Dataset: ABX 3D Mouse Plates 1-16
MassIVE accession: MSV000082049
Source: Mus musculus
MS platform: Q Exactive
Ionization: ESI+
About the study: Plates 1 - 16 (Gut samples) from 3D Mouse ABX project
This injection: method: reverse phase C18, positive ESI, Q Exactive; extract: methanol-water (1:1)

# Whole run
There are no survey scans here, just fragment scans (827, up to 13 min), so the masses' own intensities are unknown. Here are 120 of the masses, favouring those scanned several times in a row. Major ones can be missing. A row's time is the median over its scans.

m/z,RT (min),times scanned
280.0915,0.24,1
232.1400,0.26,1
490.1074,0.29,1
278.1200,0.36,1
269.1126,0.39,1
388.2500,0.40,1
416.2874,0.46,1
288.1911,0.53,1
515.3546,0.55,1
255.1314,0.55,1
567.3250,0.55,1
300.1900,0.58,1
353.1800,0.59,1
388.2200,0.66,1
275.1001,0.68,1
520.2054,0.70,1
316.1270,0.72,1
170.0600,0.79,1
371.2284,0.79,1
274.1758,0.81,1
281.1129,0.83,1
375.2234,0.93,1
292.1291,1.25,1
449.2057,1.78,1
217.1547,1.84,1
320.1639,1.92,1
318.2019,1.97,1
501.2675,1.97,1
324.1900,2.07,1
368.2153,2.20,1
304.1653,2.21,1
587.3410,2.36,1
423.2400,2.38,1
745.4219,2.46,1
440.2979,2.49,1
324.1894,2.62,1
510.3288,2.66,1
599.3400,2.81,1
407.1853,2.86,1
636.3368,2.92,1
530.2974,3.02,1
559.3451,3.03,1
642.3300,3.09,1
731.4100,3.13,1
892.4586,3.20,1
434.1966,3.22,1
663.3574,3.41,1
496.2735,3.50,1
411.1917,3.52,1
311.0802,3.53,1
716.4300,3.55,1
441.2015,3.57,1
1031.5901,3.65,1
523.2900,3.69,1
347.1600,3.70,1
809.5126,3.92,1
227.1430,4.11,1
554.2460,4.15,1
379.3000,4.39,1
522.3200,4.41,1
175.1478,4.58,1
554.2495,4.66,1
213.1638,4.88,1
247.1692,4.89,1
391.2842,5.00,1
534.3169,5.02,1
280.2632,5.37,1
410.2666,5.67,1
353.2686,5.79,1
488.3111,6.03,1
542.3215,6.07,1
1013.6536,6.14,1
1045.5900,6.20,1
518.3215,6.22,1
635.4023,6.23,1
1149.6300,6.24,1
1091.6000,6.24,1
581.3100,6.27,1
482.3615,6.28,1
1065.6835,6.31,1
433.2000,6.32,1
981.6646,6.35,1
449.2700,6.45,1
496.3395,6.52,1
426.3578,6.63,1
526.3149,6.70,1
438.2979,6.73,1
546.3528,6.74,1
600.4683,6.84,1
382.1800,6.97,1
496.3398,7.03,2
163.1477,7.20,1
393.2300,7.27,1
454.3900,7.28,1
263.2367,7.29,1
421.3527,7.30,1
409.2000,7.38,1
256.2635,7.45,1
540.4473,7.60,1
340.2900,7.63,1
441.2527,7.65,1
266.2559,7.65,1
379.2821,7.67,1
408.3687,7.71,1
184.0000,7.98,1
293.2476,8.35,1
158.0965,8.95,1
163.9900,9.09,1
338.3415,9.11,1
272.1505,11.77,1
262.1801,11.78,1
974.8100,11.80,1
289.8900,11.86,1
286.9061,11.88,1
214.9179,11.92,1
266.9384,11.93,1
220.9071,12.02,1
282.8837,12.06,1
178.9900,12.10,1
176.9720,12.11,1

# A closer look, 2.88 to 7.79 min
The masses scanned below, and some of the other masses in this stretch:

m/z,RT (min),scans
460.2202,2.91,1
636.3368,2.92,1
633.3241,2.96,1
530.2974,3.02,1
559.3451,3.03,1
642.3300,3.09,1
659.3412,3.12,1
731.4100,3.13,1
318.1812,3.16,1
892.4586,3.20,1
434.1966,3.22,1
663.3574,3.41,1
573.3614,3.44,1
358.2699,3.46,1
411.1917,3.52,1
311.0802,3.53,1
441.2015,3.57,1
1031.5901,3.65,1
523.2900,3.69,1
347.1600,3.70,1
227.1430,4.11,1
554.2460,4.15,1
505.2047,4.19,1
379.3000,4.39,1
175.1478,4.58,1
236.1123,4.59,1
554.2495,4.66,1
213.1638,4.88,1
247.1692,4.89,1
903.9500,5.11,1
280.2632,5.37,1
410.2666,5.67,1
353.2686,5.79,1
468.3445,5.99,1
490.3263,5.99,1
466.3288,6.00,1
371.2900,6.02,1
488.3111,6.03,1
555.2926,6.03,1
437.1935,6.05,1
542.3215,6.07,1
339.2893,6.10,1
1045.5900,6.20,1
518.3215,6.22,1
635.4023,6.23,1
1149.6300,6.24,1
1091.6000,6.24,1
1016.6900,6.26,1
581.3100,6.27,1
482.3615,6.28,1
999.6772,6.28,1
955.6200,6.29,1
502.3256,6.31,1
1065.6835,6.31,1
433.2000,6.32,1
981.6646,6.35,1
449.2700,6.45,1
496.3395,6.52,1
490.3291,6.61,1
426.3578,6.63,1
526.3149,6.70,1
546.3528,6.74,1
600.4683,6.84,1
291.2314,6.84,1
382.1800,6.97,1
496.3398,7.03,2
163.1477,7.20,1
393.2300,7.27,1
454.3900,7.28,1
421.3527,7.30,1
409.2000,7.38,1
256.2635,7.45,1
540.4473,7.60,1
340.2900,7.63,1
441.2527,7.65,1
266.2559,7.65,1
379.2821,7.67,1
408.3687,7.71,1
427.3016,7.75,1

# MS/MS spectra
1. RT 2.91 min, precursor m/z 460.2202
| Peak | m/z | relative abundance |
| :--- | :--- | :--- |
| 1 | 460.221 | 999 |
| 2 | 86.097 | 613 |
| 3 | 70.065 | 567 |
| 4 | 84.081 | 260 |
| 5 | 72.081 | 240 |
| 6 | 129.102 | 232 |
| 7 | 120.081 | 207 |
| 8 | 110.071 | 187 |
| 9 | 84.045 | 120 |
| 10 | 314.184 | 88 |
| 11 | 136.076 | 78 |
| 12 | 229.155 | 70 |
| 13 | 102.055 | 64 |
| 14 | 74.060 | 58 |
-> Ion C25H31N3NaO4+, likely [M+Na]+ of C25H31N3O4; structure open. Estimated probability 0.76.
Candidates for C25H31N3O4 [M+Na]+, with the chance of each:
  Dicoumaroyl Spermidine, O=C(C=Cc1ccc(O)cc1)NCCCCNCCCNC(=O)C=Cc1ccc(O)cc1, p=0.14
  O=C1CC(c2ccc(O)cc2)NCCCN(C(=O)C=Cc2ccc(O)cc2)CCCCN1, p=0.13
  Lunarine, O=C1CCC23C=CC(=O)NCCCCNCCCNC(=O)C=Cc4ccc(c2c4)OC3C1, p=0.08
  something else, p=0.65

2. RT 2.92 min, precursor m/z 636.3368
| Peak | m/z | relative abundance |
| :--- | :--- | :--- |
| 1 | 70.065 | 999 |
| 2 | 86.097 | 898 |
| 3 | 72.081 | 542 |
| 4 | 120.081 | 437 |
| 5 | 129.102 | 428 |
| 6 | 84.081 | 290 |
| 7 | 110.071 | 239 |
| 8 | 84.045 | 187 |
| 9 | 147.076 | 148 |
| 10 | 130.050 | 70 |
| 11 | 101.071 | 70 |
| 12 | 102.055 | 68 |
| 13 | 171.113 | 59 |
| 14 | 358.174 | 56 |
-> Fragments with one fitting formula: 129.102 C6H13N2O+, 120.081 C8H10N+, 86.097 C5H12N+, 72.081 C4H10N+, 70.065 C4H8N+. No confident formula. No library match.

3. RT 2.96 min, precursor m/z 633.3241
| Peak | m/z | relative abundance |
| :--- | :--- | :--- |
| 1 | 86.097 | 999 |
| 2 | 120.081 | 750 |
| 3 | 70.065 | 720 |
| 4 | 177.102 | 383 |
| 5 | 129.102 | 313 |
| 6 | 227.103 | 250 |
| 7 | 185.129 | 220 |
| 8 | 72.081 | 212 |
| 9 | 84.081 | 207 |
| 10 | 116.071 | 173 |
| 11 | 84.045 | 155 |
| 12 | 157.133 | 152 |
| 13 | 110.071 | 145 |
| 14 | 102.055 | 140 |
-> Assigned ions: 120.081 C8H10N+, 86.097 C5H12N+, 70.065 C4H8N+. Ion C30H45N6O9+, likely [M+H]+ of C30H44N6O9; structure open. Estimated probability 0.96.
Candidates for C30H44N6O9 [M+H]+, with the chance of each:
  CC(C)CC(N)C(=O)NC(C)C(=O)NCC(=O)NC(Cc1ccccc1)C(=O)NC(CCC(=O)O)C(=O)N1CCCC1C(=O)O (in silico), p=0.11
  something else, p=0.89

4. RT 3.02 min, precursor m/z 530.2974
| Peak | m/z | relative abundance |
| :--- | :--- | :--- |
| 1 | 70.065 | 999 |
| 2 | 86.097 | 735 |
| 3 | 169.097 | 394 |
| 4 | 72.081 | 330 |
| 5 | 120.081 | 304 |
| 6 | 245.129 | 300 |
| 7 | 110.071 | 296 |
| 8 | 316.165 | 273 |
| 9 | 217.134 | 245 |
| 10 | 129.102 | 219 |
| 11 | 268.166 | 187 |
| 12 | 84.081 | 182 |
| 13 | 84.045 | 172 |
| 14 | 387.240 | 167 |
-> Ion C27H40N5O6+, likely [M+H]+ of C27H39N5O6; structure open. A better scan would help confirm this. Estimated probability 0.88.
Candidates for C27H39N5O6 [M+H]+, with the chance of each:
  CC(NC(=O)C1CCCN1C(=O)C(N)Cc1ccccc1)C(=O)NC(C(=O)N1CCCC1C(=O)O)C(C)C (in silico), p=0.11
  something else, p=0.89

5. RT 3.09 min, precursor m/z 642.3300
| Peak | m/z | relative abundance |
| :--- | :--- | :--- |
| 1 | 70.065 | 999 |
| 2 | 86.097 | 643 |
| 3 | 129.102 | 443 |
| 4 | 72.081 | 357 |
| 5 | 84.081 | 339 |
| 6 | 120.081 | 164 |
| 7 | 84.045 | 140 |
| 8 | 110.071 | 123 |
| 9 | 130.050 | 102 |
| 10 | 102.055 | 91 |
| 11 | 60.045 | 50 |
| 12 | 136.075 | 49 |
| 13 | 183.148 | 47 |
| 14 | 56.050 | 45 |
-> Fragments with one fitting formula: 129.102 C6H13N2O+, 86.097 C5H12N+, 84.081 C5H10N+, 72.081 C4H10N+, 70.065 C4H8N+. No confident formula. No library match.

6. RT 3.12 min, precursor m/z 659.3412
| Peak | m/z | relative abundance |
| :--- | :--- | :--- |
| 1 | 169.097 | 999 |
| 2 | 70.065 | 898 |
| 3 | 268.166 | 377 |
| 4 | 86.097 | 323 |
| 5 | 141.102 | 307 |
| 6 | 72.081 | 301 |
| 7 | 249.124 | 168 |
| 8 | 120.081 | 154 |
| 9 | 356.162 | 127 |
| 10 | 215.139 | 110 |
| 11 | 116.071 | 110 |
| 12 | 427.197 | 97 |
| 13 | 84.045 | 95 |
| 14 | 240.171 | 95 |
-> Assigned ions: 268.166 C13H22N3O3+, 169.097 C8H13N2O2+, 70.065 C4H8N+. Ion C32H47N6O9+, likely [M+H]+ of C32H46N6O9; structure open. Estimated probability 0.94.

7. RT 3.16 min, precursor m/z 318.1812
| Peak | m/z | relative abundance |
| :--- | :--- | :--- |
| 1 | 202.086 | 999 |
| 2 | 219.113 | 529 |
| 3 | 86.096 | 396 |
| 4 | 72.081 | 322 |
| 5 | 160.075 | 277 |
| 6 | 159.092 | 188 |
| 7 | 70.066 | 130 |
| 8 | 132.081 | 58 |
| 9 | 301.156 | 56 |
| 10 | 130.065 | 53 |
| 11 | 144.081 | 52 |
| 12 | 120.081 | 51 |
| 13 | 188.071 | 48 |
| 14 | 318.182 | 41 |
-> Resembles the [M+H]+ spectrum of Val-trp (CC(C)C(N)C(=O)NC(Cc1c[nH]c2ccccc12)C(=O)O, m/z 304.1656); the precursor differs by +CH2. Formula C17H23N3O3, [M+H]+. The link is tentative.

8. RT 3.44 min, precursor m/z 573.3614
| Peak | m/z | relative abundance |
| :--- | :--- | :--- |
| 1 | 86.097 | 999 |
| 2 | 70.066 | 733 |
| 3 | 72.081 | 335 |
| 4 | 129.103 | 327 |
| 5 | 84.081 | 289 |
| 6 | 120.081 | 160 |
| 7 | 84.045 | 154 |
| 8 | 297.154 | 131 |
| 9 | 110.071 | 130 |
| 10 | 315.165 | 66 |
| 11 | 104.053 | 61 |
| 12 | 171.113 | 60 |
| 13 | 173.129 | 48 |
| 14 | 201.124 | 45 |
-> Fragments with one fitting formula: 129.103 C6H13N2O+, 86.097 C5H12N+, 84.081 C5H10N+, 72.081 C4H10N+, 70.066 C4H8N+. No confident formula. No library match.

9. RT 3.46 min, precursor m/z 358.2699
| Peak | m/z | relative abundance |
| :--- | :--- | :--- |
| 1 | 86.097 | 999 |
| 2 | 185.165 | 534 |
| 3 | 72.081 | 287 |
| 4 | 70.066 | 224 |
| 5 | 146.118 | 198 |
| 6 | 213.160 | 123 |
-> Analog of H-Leu-Ile-OH (CCC(C)C(NC(=O)C(N)CC(C)C)C(=O)O); mass difference +113.0841, +C6H11NO. Ion C18H36N3O4+, neutral C18H35N3O4. The formula is firmer than the structure.

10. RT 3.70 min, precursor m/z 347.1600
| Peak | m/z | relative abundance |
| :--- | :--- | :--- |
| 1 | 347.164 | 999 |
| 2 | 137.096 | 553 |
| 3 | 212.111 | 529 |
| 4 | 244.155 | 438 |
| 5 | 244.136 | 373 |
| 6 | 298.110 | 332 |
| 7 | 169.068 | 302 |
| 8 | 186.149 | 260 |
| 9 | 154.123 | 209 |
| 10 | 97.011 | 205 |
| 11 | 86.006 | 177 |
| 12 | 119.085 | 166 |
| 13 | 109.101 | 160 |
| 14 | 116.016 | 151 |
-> Fragments with one fitting formula: 154.123 C9H16NO+, 137.096 C9H13O+, 119.085 C9H11+, 109.101 C8H13+. No confident formula. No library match.

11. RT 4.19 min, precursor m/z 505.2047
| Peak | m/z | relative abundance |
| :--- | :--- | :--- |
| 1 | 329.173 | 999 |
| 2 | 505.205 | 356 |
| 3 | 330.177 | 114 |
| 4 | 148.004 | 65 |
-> Ion C24H34NaO10+, likely [M+Na]+ of C24H34O10; structure open. Estimated probability 0.95.

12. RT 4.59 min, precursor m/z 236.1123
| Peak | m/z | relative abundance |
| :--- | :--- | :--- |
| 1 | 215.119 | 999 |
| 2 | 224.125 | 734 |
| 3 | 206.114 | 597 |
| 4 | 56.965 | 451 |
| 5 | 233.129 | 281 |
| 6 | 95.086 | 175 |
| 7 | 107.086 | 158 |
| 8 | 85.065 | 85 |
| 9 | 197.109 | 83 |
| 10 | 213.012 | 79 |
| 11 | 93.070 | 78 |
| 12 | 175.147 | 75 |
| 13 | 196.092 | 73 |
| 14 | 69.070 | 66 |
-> Fragments with one fitting formula: 107.086 C8H11+, 95.086 C7H11+, 93.070 C7H9+, 85.065 C5H9O+, 69.070 C5H9+. No confident formula. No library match.

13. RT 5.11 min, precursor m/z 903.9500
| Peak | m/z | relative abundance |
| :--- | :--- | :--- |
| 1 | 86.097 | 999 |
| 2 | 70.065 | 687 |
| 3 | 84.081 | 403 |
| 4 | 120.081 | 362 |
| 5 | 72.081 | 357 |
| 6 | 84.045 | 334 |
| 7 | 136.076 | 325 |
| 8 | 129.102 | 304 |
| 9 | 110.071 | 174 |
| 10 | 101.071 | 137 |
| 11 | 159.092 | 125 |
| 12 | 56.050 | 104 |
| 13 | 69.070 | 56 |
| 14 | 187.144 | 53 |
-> Fragments with one fitting formula: 120.081 C8H10N+, 86.097 C5H12N+, 84.081 C5H10N+, 72.081 C4H10N+, 70.065 C4H8N+. No confident formula. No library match.

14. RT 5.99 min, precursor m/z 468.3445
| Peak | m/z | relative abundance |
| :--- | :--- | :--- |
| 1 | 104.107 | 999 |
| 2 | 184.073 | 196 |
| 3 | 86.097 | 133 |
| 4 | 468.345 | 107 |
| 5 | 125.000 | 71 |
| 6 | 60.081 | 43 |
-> Assigned product ions: 184.073 C5H15NO4P+, 104.107 C5H14NO+, 86.097 C5H12N+. Likely the lipid LPC O-15:0 (C23H50NO6P, [M+H]+). Estimated probability 0.83.

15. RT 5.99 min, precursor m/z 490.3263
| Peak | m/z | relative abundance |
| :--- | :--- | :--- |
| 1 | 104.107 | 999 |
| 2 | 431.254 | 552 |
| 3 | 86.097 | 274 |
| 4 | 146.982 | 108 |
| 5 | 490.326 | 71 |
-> Elutes with scan 14, and together they fit one molecule, C23H50NO6P, as [M+H]+ there and [M+Na]+ here. Mass differences fit C3H9N to 431.254. Likely the lipid LPC O-15:0 (C23H50NO6P, [M+Na]+). Estimated probability 0.72.

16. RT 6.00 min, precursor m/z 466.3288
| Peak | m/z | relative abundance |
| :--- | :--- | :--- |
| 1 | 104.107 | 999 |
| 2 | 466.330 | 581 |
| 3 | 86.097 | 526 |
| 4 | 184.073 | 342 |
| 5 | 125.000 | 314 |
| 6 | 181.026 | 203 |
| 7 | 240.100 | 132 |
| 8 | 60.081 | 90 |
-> Assigned ions: 184.073 C5H15NO4P+, 125.000 C2H6O4P+, 104.107 C5H14NO+, 86.097 C5H12N+. Lipid LPC O-15:1 (C23H48NO6P, [M+H]+); chains and positions are not fixed. Estimated probability 0.99.

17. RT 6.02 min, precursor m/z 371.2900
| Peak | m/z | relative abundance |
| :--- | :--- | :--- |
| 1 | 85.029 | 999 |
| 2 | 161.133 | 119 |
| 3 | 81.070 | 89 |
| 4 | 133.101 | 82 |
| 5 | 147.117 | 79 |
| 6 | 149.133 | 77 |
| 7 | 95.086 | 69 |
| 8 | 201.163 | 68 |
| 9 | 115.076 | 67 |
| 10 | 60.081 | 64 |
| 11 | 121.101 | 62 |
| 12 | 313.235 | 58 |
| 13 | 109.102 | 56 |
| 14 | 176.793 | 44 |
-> Fragment formulas: 161.133 C12H17+, 85.029 C4H5O2+. Formula C20H38N2O4 ([M+H]+), rings plus double bonds: 3. No structure assigned.

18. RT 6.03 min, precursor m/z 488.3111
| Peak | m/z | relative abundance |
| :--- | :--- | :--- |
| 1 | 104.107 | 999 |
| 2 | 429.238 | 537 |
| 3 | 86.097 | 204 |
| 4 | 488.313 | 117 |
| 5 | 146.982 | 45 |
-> Elutes with scan 16, and together they fit one molecule, C23H48NO6P, as [M+H]+ there and [M+Na]+ here. That would make the ion C23H48NNaO6P+.

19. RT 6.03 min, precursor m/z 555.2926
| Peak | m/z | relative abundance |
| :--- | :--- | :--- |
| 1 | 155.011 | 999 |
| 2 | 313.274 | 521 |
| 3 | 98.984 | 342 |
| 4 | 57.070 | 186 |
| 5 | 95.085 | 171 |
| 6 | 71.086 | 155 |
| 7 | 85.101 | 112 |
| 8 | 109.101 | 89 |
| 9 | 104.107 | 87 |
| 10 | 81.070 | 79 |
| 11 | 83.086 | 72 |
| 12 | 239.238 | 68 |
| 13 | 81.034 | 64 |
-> Likely the lipid LPI 16:0 (C25H49O12P, [M+H-H2O]+). Estimated probability 0.83.

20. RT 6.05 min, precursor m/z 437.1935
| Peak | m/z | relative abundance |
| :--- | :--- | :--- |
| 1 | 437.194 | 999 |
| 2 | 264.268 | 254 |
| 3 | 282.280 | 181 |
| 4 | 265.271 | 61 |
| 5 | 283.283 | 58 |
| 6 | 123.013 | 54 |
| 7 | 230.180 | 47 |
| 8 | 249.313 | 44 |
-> Best ion formula, uncertain: C24H30NaO6+.

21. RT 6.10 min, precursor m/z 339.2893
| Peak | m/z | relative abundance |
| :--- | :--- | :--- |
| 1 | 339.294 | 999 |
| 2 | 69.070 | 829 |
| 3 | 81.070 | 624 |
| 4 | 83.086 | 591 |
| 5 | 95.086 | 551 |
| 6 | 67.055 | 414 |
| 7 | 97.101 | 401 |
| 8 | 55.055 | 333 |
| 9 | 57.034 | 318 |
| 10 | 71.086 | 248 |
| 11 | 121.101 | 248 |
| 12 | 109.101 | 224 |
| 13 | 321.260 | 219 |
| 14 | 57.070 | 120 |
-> Assigned ions: 83.086 C6H11+, 81.070 C6H9+, 69.070 C5H9+. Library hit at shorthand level: MG 18:1 | C21H40O4 | [M+H-H2O]+. The chain is known only by its carbons and double bonds.

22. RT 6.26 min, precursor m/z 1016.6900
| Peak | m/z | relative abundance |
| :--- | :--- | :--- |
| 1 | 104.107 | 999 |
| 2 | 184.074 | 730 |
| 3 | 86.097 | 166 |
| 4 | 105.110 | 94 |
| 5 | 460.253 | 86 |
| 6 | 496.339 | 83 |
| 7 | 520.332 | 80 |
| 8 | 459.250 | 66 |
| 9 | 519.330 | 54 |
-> Fragments with one fitting formula: 104.107 C5H14NO+, 86.097 C5H12N+. No confident formula. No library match.

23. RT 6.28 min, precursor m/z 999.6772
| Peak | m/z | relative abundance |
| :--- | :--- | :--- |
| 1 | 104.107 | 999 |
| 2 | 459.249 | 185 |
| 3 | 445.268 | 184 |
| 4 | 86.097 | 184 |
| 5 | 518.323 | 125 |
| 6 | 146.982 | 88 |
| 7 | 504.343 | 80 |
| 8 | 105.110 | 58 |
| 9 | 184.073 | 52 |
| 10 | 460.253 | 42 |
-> Fragments with one fitting formula: 104.107 C5H14NO+, 86.097 C5H12N+. No confident formula. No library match.

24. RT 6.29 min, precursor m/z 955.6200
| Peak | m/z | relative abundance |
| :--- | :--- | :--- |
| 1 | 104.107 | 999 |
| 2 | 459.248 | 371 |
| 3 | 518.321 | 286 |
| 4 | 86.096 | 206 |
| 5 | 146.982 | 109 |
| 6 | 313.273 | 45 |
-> Fragments with one fitting formula: 104.107 C5H14NO+, 86.096 C5H12N+. No confident formula. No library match.

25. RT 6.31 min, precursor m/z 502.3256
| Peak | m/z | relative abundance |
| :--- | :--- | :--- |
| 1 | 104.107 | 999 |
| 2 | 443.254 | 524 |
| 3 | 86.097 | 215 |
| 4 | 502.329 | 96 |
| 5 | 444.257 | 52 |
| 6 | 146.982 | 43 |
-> The ion is C24H50NNaO6P+. Estimated probability 1.00. Class: Glycerophospholipids.

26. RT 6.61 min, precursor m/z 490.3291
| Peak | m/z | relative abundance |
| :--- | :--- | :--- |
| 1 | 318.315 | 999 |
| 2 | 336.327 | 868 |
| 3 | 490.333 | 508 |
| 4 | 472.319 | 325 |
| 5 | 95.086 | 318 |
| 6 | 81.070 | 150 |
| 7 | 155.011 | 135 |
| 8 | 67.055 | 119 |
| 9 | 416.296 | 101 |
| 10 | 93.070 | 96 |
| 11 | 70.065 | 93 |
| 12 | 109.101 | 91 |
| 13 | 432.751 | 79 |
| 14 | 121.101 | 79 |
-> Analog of LPE O-18:2; mass difference +26.0157, +C2H2. So [M+H]+ of C25H48NO6P. Likely change: C2H2 more (two carbons and a double bond). The scaffold is a hypothesis.

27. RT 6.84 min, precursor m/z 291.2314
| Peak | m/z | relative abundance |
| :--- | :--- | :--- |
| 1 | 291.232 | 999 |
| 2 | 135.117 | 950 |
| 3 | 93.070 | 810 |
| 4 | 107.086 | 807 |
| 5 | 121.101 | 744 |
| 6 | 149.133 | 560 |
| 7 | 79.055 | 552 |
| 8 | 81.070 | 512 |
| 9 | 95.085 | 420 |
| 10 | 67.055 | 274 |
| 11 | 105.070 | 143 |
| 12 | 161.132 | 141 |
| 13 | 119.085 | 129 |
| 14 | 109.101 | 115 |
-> Assigned product ions: 135.117 C10H15+, 107.086 C8H11+, 93.070 C7H9+. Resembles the [M+H]+ spectrum of FA 18:4 ethyl ester (m/z 305.2475); the precursor differs by -CH2. Formula C19H30O2, [M+H]+. Most simply one CH2 fewer (demethylated form or lower homolog), position undetermined. The link is tentative.

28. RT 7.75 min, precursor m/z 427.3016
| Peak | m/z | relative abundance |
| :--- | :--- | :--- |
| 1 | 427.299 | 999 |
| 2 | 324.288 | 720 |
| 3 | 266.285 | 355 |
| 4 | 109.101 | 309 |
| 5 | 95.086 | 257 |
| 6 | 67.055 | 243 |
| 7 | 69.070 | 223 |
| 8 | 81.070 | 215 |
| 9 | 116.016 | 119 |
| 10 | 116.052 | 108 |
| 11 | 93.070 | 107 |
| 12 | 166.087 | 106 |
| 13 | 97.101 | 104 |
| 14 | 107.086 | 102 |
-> Fragments with one fitting formula: 109.101 C8H13+, 95.086 C7H11+, 81.070 C6H9+, 69.070 C5H9+, 67.055 C5H7+. No confident formula. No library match.

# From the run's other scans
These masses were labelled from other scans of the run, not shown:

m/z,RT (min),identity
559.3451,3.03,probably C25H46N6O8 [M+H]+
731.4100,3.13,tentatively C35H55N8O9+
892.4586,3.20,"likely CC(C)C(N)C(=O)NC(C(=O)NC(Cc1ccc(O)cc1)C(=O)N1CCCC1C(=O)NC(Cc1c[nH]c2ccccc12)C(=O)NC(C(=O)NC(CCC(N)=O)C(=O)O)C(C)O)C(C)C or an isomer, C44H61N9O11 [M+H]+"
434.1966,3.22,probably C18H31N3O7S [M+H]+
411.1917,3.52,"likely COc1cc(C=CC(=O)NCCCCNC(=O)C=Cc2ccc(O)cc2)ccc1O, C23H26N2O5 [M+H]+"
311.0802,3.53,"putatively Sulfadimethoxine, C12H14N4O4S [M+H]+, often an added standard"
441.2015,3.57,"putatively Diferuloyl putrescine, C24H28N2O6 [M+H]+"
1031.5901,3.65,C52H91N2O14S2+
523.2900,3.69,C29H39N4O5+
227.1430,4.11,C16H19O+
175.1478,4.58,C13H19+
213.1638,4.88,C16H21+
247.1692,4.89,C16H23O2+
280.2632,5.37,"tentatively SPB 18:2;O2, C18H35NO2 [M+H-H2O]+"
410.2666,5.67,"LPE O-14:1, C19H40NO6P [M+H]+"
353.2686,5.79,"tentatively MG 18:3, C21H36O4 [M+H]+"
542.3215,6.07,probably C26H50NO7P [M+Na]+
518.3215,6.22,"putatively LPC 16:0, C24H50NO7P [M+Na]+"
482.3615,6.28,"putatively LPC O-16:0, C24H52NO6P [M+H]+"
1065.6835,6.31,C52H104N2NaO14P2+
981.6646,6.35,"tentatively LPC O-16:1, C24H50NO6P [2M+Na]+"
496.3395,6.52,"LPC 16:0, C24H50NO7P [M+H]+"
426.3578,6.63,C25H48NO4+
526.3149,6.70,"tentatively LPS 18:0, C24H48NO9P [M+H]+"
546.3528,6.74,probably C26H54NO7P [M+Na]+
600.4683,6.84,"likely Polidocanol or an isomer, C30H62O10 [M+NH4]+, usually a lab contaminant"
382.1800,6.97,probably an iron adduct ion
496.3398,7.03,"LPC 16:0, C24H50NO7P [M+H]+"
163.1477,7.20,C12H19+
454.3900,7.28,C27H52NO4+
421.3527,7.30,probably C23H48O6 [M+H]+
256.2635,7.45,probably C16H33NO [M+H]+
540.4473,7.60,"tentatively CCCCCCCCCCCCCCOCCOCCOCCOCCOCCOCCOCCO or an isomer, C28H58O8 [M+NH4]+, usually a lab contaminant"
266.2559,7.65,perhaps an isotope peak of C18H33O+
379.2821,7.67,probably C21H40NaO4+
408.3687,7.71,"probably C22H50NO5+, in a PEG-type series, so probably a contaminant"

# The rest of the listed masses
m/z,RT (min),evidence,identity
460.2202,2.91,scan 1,probably C25H31N3O4 [M+Na]+
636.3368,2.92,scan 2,unlabelled
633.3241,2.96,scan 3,probably C30H44N6O9 [M+H]+
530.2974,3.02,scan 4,probably C27H39N5O6 [M+H]+
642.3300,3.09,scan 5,unlabelled
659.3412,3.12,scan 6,probably C32H46N6O9 [M+H]+
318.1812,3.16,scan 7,probably C17H23N3O3 [M+H]+
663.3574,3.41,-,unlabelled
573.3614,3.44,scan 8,unlabelled
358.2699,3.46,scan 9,C18H36N3O4+
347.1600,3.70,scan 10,unlabelled
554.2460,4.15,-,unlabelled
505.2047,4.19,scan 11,probably C24H34O10 [M+Na]+
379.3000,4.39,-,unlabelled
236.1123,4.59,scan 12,unlabelled
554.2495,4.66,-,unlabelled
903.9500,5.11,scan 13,unlabelled
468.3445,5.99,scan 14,"likely LPC O-15:0, C23H50NO6P [M+H]+"
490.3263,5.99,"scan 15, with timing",probably [M+Na]+ of the molecule that gives 468.3445 (likely LPC O-15:0)
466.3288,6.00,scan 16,"LPC O-15:1, C23H48NO6P [M+H]+"
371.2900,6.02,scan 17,probably C20H38N2O4 [M+H]+
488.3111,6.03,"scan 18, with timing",probably [M+Na]+ of the molecule that gives 466.3288 (LPC O-15:1)
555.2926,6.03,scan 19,"likely LPI 16:0, C25H49O12P [M+H-H2O]+"
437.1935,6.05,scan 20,tentatively C24H30NaO6+
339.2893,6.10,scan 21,"putatively MG 18:1, C21H40O4 [M+H-H2O]+"
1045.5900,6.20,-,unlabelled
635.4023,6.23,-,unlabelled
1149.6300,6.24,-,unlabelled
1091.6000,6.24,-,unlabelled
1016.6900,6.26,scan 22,unlabelled
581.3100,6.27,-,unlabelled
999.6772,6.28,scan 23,unlabelled
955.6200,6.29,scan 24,unlabelled
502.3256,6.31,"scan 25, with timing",probably [M+Na]+ of the molecule that gives 981.6646 (tentatively LPC O-16:1)
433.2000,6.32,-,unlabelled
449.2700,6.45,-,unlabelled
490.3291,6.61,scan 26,probably C25H48NO6P [M+H]+
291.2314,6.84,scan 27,probably C19H30O2 [M+H]+
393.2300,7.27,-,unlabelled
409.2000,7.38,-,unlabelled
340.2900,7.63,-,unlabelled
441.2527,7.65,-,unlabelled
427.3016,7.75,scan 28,unlabelled

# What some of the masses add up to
- At 5.99 min, 2 masses probably come from one molecule, likely LPC O-15:0 (C23H50NO6P): 468.3445 [M+H]+ and 490.3263 [M+Na]+.
- At 6.00 min, 2 masses probably come from one molecule, LPC O-15:1 (C23H48NO6P): 466.3288 [M+H]+ and 488.3111 [M+Na]+.
- At 6.35 min, 2 masses probably come from one molecule, tentatively LPC O-16:1 (C24H50NO6P): 981.6646 [2M+Na]+ and 502.3256 [M+Na]+.